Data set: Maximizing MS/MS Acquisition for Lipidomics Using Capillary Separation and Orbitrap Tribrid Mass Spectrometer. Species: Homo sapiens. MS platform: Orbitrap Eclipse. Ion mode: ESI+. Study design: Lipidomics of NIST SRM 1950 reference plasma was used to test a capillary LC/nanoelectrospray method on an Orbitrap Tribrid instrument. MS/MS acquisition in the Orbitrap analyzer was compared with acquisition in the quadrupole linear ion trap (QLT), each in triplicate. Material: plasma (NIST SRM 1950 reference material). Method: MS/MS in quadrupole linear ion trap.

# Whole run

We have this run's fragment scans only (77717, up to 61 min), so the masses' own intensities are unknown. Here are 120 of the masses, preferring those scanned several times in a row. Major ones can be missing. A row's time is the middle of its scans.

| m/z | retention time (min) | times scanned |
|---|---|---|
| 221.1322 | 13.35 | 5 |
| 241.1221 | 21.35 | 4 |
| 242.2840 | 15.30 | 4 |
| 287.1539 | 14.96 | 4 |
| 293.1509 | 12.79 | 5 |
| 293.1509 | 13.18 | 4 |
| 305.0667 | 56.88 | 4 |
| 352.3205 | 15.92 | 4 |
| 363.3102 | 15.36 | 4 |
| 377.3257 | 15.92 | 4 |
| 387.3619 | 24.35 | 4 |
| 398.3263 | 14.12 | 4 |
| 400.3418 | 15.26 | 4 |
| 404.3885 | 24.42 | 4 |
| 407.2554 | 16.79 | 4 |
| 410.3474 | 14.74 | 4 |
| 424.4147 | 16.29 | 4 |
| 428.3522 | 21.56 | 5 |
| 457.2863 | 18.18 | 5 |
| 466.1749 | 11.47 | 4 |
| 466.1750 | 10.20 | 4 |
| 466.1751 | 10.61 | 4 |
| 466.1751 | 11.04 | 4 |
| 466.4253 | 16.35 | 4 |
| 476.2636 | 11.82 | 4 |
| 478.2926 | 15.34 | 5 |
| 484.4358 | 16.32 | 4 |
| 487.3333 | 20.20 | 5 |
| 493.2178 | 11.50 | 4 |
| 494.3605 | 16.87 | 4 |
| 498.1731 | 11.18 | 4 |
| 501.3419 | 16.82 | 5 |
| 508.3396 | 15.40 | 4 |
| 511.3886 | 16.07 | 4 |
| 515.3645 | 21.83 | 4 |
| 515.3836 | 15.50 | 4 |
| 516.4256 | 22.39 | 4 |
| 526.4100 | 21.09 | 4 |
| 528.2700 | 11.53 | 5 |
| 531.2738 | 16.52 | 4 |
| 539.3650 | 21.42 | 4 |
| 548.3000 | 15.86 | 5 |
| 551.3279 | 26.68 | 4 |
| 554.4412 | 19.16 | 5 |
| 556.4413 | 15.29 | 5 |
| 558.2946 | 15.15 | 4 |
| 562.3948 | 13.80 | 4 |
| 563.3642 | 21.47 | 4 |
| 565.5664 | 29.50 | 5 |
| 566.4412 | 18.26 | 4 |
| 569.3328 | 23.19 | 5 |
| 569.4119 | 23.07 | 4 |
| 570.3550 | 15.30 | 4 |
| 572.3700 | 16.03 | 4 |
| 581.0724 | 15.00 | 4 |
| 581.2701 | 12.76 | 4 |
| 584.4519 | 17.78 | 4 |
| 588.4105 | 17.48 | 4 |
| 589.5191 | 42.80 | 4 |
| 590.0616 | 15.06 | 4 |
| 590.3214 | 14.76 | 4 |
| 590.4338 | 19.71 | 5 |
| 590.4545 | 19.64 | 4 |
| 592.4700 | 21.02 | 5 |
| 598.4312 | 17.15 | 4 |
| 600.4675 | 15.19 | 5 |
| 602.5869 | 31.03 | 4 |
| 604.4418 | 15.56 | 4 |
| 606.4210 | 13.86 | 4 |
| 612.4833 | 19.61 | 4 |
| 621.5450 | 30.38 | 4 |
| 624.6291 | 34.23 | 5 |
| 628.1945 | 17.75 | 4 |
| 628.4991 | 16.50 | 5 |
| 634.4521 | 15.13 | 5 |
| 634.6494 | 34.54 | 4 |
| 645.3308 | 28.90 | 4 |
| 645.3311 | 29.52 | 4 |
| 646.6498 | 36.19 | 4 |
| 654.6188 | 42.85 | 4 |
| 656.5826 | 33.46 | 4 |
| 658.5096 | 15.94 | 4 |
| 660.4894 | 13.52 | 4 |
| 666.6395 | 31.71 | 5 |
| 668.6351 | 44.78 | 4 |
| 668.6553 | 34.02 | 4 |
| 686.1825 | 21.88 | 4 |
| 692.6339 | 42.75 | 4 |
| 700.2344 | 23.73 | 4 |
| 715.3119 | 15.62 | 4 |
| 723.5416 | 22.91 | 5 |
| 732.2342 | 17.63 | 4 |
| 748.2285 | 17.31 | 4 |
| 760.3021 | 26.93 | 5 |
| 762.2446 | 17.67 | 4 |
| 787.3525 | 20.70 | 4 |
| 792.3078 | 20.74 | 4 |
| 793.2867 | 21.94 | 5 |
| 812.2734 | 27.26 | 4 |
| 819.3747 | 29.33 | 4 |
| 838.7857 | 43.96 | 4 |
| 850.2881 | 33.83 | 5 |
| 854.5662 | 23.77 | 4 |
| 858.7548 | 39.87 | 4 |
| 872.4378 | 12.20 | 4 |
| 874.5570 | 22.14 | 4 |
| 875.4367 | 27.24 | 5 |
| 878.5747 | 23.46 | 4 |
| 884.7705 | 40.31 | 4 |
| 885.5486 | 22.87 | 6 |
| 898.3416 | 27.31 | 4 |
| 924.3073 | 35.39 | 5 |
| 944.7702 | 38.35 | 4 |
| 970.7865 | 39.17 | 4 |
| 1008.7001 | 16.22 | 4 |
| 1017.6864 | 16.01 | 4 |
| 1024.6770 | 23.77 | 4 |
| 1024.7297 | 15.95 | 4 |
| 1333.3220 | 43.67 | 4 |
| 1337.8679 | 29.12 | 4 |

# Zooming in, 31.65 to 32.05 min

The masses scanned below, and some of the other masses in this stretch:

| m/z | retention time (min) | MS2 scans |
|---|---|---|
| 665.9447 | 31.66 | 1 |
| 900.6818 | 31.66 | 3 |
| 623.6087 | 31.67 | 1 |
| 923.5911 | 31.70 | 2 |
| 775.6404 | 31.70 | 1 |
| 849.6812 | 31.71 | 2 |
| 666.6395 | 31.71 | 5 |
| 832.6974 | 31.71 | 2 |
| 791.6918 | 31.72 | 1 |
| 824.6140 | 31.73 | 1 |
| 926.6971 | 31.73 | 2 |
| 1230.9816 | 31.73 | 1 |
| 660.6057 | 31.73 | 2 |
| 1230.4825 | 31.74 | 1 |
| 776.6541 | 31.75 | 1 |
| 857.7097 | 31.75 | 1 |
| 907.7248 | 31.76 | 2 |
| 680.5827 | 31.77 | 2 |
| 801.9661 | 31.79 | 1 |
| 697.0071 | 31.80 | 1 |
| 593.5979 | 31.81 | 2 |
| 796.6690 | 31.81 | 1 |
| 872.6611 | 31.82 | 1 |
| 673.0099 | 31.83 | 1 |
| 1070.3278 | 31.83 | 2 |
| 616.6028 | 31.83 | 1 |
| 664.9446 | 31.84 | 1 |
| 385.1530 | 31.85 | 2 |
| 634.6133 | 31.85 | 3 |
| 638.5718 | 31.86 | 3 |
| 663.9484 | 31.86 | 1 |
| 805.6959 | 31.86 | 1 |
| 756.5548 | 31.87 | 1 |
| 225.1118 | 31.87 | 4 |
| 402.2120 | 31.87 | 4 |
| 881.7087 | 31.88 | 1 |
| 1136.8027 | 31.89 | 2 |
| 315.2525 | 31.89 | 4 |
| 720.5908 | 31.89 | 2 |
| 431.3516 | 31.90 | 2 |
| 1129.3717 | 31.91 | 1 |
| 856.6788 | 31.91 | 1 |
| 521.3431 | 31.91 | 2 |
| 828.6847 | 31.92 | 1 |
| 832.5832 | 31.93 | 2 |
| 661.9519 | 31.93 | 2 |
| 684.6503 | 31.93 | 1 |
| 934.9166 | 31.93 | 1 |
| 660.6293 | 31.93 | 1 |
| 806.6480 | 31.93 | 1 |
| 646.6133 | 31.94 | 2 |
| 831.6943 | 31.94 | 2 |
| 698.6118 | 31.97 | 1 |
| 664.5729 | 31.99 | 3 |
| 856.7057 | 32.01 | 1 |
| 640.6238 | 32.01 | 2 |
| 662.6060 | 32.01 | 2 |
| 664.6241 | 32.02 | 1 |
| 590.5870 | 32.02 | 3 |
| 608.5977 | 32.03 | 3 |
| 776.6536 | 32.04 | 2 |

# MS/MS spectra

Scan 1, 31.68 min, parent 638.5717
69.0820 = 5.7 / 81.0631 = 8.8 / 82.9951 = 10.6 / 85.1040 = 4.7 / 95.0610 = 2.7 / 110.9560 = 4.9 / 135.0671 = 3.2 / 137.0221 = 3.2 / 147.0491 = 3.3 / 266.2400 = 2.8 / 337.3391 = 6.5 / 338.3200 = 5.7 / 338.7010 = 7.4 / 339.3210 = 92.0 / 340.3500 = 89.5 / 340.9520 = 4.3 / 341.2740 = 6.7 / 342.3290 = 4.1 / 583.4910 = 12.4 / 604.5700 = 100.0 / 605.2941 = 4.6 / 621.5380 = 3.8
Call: Composition C39H76NO5+; not identified further. A better scan would help confirm this. Some main peaks are unassigned, so the spectrum may be mixed.

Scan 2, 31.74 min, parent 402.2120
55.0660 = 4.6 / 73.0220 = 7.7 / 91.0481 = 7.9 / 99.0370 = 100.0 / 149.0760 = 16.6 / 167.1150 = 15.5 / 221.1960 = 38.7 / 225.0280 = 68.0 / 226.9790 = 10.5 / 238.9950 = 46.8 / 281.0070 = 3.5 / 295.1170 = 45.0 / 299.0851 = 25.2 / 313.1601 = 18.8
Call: Likely siloxane background ion. A better scan would help confirm this.

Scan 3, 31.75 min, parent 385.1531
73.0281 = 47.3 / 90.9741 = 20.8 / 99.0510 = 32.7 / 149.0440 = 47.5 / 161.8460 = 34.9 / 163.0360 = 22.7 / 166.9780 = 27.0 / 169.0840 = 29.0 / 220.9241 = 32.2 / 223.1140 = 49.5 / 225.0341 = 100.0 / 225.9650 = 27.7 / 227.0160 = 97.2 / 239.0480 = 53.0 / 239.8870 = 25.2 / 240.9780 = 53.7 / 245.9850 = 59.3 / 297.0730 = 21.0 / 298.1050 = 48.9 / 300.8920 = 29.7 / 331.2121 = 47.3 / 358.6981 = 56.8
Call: Not annotated.

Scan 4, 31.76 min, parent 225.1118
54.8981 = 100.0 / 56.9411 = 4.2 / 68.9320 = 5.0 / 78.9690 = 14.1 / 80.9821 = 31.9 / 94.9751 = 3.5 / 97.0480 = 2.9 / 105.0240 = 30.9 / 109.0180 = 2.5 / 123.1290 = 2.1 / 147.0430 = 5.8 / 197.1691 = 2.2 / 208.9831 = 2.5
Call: Composition C12H17O4+; not identified further. A better scan would help confirm this. Some main peaks are unassigned, so the spectrum may be mixed.

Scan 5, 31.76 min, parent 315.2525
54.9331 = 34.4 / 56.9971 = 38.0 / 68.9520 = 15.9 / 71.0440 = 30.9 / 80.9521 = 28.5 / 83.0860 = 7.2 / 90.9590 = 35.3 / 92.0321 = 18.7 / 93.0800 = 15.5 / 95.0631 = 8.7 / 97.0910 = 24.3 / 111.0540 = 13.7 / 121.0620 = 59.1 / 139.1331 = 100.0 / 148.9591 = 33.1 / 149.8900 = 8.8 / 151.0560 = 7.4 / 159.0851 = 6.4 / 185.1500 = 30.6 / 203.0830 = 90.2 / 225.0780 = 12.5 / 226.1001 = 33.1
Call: Best ion formula, uncertain: C18H35O4+. A better scan would help confirm this. Some main peaks are unassigned, so the spectrum may be mixed.

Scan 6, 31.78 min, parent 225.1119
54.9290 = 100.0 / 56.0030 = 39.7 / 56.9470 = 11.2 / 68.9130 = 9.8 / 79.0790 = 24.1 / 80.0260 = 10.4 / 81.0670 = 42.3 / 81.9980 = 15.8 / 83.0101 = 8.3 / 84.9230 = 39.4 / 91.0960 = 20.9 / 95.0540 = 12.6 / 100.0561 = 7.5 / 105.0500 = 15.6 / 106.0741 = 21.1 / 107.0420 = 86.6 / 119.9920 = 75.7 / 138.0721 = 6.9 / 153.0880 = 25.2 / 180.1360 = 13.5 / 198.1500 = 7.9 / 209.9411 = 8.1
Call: Composition C12H17O4+; not identified further. A better scan would help confirm this. Some main peaks are unassigned, so the spectrum may be mixed.

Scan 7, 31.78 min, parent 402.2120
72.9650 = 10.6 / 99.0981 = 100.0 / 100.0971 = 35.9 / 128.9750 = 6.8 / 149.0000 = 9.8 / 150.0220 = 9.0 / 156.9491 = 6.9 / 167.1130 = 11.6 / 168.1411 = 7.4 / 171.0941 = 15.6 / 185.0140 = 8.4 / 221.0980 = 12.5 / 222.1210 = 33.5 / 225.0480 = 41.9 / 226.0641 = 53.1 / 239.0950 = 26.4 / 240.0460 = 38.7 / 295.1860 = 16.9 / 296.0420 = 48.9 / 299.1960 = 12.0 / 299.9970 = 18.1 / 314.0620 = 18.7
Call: Likely siloxane background ion. A better scan would help confirm this.

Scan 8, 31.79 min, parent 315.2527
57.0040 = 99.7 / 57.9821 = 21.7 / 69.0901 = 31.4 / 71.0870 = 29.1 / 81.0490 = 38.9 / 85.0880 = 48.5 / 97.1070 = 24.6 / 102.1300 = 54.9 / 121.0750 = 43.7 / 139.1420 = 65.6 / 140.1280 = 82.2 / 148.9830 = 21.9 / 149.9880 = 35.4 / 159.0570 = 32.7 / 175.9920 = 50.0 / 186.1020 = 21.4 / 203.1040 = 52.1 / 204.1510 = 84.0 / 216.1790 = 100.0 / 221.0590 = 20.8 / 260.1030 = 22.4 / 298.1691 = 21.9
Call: Composition C18H35O4+; not identified further. A better scan would help confirm this. Some main peaks are unassigned, so the spectrum may be mixed.

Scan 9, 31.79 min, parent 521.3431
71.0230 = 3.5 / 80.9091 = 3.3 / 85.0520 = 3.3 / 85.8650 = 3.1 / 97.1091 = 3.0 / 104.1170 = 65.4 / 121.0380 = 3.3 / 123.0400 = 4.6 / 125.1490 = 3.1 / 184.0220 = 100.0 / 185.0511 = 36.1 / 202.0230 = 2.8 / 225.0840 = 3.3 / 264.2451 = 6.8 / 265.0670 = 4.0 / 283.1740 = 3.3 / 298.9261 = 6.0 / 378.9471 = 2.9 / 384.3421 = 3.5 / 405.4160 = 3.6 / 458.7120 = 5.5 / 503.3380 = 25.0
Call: Best ion formula, uncertain: C26H51NO7P+. The selected precursor is its M+1 isotope peak.

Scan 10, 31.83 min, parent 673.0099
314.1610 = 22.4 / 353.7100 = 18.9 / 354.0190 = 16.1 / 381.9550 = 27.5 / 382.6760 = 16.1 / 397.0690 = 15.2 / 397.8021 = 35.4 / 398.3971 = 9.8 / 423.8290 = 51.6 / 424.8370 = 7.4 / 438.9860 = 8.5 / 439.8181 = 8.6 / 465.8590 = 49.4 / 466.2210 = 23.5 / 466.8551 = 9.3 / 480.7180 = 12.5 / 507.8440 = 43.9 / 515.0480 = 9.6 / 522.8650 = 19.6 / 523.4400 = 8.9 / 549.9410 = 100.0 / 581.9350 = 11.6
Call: Likely inorganic or metal-containing ion.

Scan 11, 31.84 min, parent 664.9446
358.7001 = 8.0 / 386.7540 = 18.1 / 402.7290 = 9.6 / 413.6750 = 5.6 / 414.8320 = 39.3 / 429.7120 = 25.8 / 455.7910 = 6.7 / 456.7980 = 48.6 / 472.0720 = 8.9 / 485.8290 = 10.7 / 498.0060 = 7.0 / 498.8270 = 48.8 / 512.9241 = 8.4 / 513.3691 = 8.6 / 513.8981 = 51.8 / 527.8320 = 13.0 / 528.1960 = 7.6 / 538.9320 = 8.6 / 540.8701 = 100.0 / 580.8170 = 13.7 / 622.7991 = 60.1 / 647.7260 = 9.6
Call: Likely inorganic or metal-containing ion.

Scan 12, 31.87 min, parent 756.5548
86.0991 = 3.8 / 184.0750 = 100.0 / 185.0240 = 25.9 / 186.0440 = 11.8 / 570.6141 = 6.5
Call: [M+H]+ of PC 34:3, C42H78NO8P.
Annotated peaks: 184.0750: C12H10NO+; 185.0240: C7H8NO3P+•; 186.0440: C8H11O3P+•

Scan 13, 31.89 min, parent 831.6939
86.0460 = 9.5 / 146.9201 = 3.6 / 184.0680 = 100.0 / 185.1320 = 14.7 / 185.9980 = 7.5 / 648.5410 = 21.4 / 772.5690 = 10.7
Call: Best ion formula, uncertain: C47H96N2O7P+.

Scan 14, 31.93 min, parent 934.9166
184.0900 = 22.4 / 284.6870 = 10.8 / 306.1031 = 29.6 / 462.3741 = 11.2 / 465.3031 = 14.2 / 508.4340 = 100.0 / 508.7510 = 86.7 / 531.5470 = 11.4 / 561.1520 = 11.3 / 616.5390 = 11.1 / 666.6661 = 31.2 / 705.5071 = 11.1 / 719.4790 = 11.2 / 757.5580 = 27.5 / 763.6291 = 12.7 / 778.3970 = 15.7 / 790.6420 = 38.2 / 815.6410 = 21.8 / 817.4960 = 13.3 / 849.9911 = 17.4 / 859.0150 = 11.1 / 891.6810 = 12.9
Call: Best ion formula, uncertain: C60H120NO5+. Some main peaks are unassigned, so the spectrum may be mixed.

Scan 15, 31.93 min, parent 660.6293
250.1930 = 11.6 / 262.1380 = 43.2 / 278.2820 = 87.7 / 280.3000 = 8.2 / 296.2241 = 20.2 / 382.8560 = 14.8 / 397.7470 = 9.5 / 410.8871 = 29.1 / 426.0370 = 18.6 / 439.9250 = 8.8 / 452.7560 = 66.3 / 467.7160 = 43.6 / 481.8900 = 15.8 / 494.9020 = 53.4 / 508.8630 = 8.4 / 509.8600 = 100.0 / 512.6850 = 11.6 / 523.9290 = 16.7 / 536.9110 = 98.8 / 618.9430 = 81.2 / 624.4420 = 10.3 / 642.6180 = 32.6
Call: Best ion formula, uncertain: C43H82NO3+. Some main peaks are unassigned, so the spectrum may be mixed.

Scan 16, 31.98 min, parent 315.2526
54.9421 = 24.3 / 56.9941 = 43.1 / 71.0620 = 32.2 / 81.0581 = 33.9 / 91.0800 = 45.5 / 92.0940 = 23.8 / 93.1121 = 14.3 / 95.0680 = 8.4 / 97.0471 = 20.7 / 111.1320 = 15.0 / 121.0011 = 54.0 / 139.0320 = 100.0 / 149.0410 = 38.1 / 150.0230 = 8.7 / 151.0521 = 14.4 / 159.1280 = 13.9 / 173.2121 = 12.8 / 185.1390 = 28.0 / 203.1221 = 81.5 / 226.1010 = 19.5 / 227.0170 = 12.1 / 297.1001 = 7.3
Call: Composition C18H35O4+; not identified further. A better scan would help confirm this. Some main peaks are unassigned, so the spectrum may be mixed.

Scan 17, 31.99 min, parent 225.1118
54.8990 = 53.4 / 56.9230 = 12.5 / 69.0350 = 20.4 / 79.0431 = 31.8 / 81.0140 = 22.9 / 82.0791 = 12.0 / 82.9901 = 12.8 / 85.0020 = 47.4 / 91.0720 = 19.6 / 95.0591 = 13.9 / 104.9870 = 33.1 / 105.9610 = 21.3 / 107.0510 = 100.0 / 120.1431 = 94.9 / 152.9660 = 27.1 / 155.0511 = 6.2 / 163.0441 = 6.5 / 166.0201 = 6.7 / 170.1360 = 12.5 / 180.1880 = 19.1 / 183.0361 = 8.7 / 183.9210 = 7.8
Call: Composition C12H17O4+; not identified further. A better scan would help confirm this. Some main peaks are unassigned, so the spectrum may be mixed.

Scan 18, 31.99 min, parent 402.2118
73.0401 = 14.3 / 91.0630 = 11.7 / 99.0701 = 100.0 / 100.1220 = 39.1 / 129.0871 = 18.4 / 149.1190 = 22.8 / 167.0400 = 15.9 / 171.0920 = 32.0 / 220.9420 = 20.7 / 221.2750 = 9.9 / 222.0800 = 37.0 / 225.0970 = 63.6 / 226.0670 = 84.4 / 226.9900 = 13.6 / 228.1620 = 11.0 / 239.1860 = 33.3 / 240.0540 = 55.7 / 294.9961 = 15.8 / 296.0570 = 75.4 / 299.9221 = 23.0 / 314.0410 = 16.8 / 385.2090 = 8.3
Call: Likely siloxane background ion. A better scan would help confirm this.

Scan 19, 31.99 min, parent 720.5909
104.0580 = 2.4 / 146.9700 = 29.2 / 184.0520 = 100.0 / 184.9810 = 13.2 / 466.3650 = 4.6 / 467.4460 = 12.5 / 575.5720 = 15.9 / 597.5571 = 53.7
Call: Likely the lipid PC O-32:0 (C40H82NO7P, [M+H]+).
Annotated peaks: 466.3650: C24H53NO5P+; 467.4460: C30H59O3+

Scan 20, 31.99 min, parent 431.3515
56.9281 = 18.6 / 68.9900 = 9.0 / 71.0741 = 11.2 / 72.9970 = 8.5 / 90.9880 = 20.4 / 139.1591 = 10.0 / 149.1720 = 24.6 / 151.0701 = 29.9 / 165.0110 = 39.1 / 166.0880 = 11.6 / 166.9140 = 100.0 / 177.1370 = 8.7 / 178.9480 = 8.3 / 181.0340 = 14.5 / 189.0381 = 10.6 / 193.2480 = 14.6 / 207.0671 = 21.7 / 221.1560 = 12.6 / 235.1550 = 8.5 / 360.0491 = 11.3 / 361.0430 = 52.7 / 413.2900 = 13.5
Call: Best ion formula, uncertain: C28H47O3+. A better scan would help confirm this. Some main peaks are unassigned, so the spectrum may be mixed.

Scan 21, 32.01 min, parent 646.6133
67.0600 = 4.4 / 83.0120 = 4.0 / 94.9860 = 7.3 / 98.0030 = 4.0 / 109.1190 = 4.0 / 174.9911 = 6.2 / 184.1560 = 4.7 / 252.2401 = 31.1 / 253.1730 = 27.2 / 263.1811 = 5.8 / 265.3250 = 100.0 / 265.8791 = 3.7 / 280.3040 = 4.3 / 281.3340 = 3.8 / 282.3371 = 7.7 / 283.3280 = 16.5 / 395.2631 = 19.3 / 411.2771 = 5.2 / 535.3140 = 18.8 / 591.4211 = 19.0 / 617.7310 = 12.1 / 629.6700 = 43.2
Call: Best ion formula, uncertain: C42H80NO3+. A better scan would help confirm this. Some main peaks are unassigned, so the spectrum may be mixed.

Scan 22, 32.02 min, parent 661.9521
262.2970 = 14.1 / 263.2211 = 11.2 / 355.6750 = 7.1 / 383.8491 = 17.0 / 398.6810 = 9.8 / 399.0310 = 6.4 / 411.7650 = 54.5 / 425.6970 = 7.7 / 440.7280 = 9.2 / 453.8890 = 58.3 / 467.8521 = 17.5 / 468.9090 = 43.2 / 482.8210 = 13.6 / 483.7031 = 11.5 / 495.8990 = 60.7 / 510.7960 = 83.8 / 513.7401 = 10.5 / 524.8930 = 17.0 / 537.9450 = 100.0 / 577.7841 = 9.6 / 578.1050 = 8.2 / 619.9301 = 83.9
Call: Likely inorganic or metal-containing ion.

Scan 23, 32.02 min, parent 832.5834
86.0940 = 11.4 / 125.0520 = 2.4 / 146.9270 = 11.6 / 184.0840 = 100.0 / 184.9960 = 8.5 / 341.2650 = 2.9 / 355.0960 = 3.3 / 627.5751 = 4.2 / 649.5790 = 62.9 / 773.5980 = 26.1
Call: Best ion formula, uncertain: C48H83NO8P+. A better scan would help confirm this.

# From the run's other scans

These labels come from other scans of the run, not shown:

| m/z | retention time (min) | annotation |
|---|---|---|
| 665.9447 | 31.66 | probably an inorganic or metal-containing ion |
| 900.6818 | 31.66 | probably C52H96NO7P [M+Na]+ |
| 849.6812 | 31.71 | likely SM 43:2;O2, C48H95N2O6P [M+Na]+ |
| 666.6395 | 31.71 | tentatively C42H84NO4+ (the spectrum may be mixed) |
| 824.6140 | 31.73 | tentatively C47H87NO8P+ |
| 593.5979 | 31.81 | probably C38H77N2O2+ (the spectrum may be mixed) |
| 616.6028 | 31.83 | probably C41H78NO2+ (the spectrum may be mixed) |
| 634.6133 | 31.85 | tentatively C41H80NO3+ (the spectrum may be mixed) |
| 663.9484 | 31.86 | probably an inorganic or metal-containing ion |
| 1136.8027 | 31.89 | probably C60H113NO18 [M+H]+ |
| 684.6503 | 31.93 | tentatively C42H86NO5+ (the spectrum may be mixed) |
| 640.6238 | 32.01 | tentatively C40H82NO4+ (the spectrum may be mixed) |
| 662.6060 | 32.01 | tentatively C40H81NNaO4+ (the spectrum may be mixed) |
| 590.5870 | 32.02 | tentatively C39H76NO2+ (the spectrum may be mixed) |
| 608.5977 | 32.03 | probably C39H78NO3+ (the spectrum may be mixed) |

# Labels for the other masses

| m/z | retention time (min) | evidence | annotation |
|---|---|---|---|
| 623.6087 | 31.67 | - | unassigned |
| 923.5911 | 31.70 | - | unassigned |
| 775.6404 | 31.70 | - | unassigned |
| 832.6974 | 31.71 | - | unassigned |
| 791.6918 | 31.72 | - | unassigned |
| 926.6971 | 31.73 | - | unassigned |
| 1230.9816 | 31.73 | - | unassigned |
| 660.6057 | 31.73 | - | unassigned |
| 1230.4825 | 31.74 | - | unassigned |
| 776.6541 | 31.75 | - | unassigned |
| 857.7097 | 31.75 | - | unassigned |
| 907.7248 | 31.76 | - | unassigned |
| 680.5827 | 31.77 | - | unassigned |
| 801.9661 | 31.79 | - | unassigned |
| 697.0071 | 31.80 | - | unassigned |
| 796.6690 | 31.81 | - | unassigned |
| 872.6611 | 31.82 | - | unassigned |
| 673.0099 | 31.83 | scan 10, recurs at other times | probably an inorganic or metal-containing ion (perhaps background, or a peak's tail) |
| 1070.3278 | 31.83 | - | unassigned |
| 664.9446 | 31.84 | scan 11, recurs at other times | probably an inorganic or metal-containing ion (perhaps background, or a peak's tail) |
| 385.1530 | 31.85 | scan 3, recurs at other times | unassigned (perhaps background, or a peak's tail) |
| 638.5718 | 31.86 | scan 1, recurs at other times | probably C39H76NO5+ (the spectrum may be mixed) (perhaps background, or a peak's tail) |
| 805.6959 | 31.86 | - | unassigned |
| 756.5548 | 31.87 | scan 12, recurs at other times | PC 34:3, C42H78NO8P [M+H]+ (perhaps background, or a peak's tail) |
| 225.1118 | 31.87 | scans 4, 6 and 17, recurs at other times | probably C12H17O4+ (the spectrum may be mixed) (perhaps background, or a peak's tail) |
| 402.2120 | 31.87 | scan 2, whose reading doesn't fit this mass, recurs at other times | unassigned (perhaps background, or a peak's tail) |
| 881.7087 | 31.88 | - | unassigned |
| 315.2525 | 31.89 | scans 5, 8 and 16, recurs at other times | tentatively C18H35O4+ (the spectrum may be mixed) (perhaps background, or a peak's tail) |
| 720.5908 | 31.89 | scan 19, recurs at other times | likely PC O-32:0, C40H82NO7P [M+H]+ (perhaps background, or a peak's tail) |
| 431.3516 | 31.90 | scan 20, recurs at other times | tentatively C28H47O3+ (the spectrum may be mixed) (perhaps background, or a peak's tail) |
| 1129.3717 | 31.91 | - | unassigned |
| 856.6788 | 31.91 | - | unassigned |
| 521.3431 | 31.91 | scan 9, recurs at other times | perhaps an isotope peak of C26H51NO7P+ (perhaps background, or a peak's tail) |
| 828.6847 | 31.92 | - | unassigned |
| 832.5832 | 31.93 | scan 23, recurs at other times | tentatively C48H83NO8P+ (perhaps background, or a peak's tail) |
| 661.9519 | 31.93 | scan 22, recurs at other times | probably an inorganic or metal-containing ion (perhaps background, or a peak's tail) |
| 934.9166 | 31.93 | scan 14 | tentatively C60H120NO5+ (the spectrum may be mixed) |
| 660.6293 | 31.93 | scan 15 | tentatively C43H82NO3+ (the spectrum may be mixed) |
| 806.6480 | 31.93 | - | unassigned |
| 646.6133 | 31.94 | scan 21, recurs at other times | tentatively C42H80NO3+ (the spectrum may be mixed) (perhaps background, or a peak's tail) |
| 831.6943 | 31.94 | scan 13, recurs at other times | tentatively C47H96N2O7P+ (perhaps background, or a peak's tail) |
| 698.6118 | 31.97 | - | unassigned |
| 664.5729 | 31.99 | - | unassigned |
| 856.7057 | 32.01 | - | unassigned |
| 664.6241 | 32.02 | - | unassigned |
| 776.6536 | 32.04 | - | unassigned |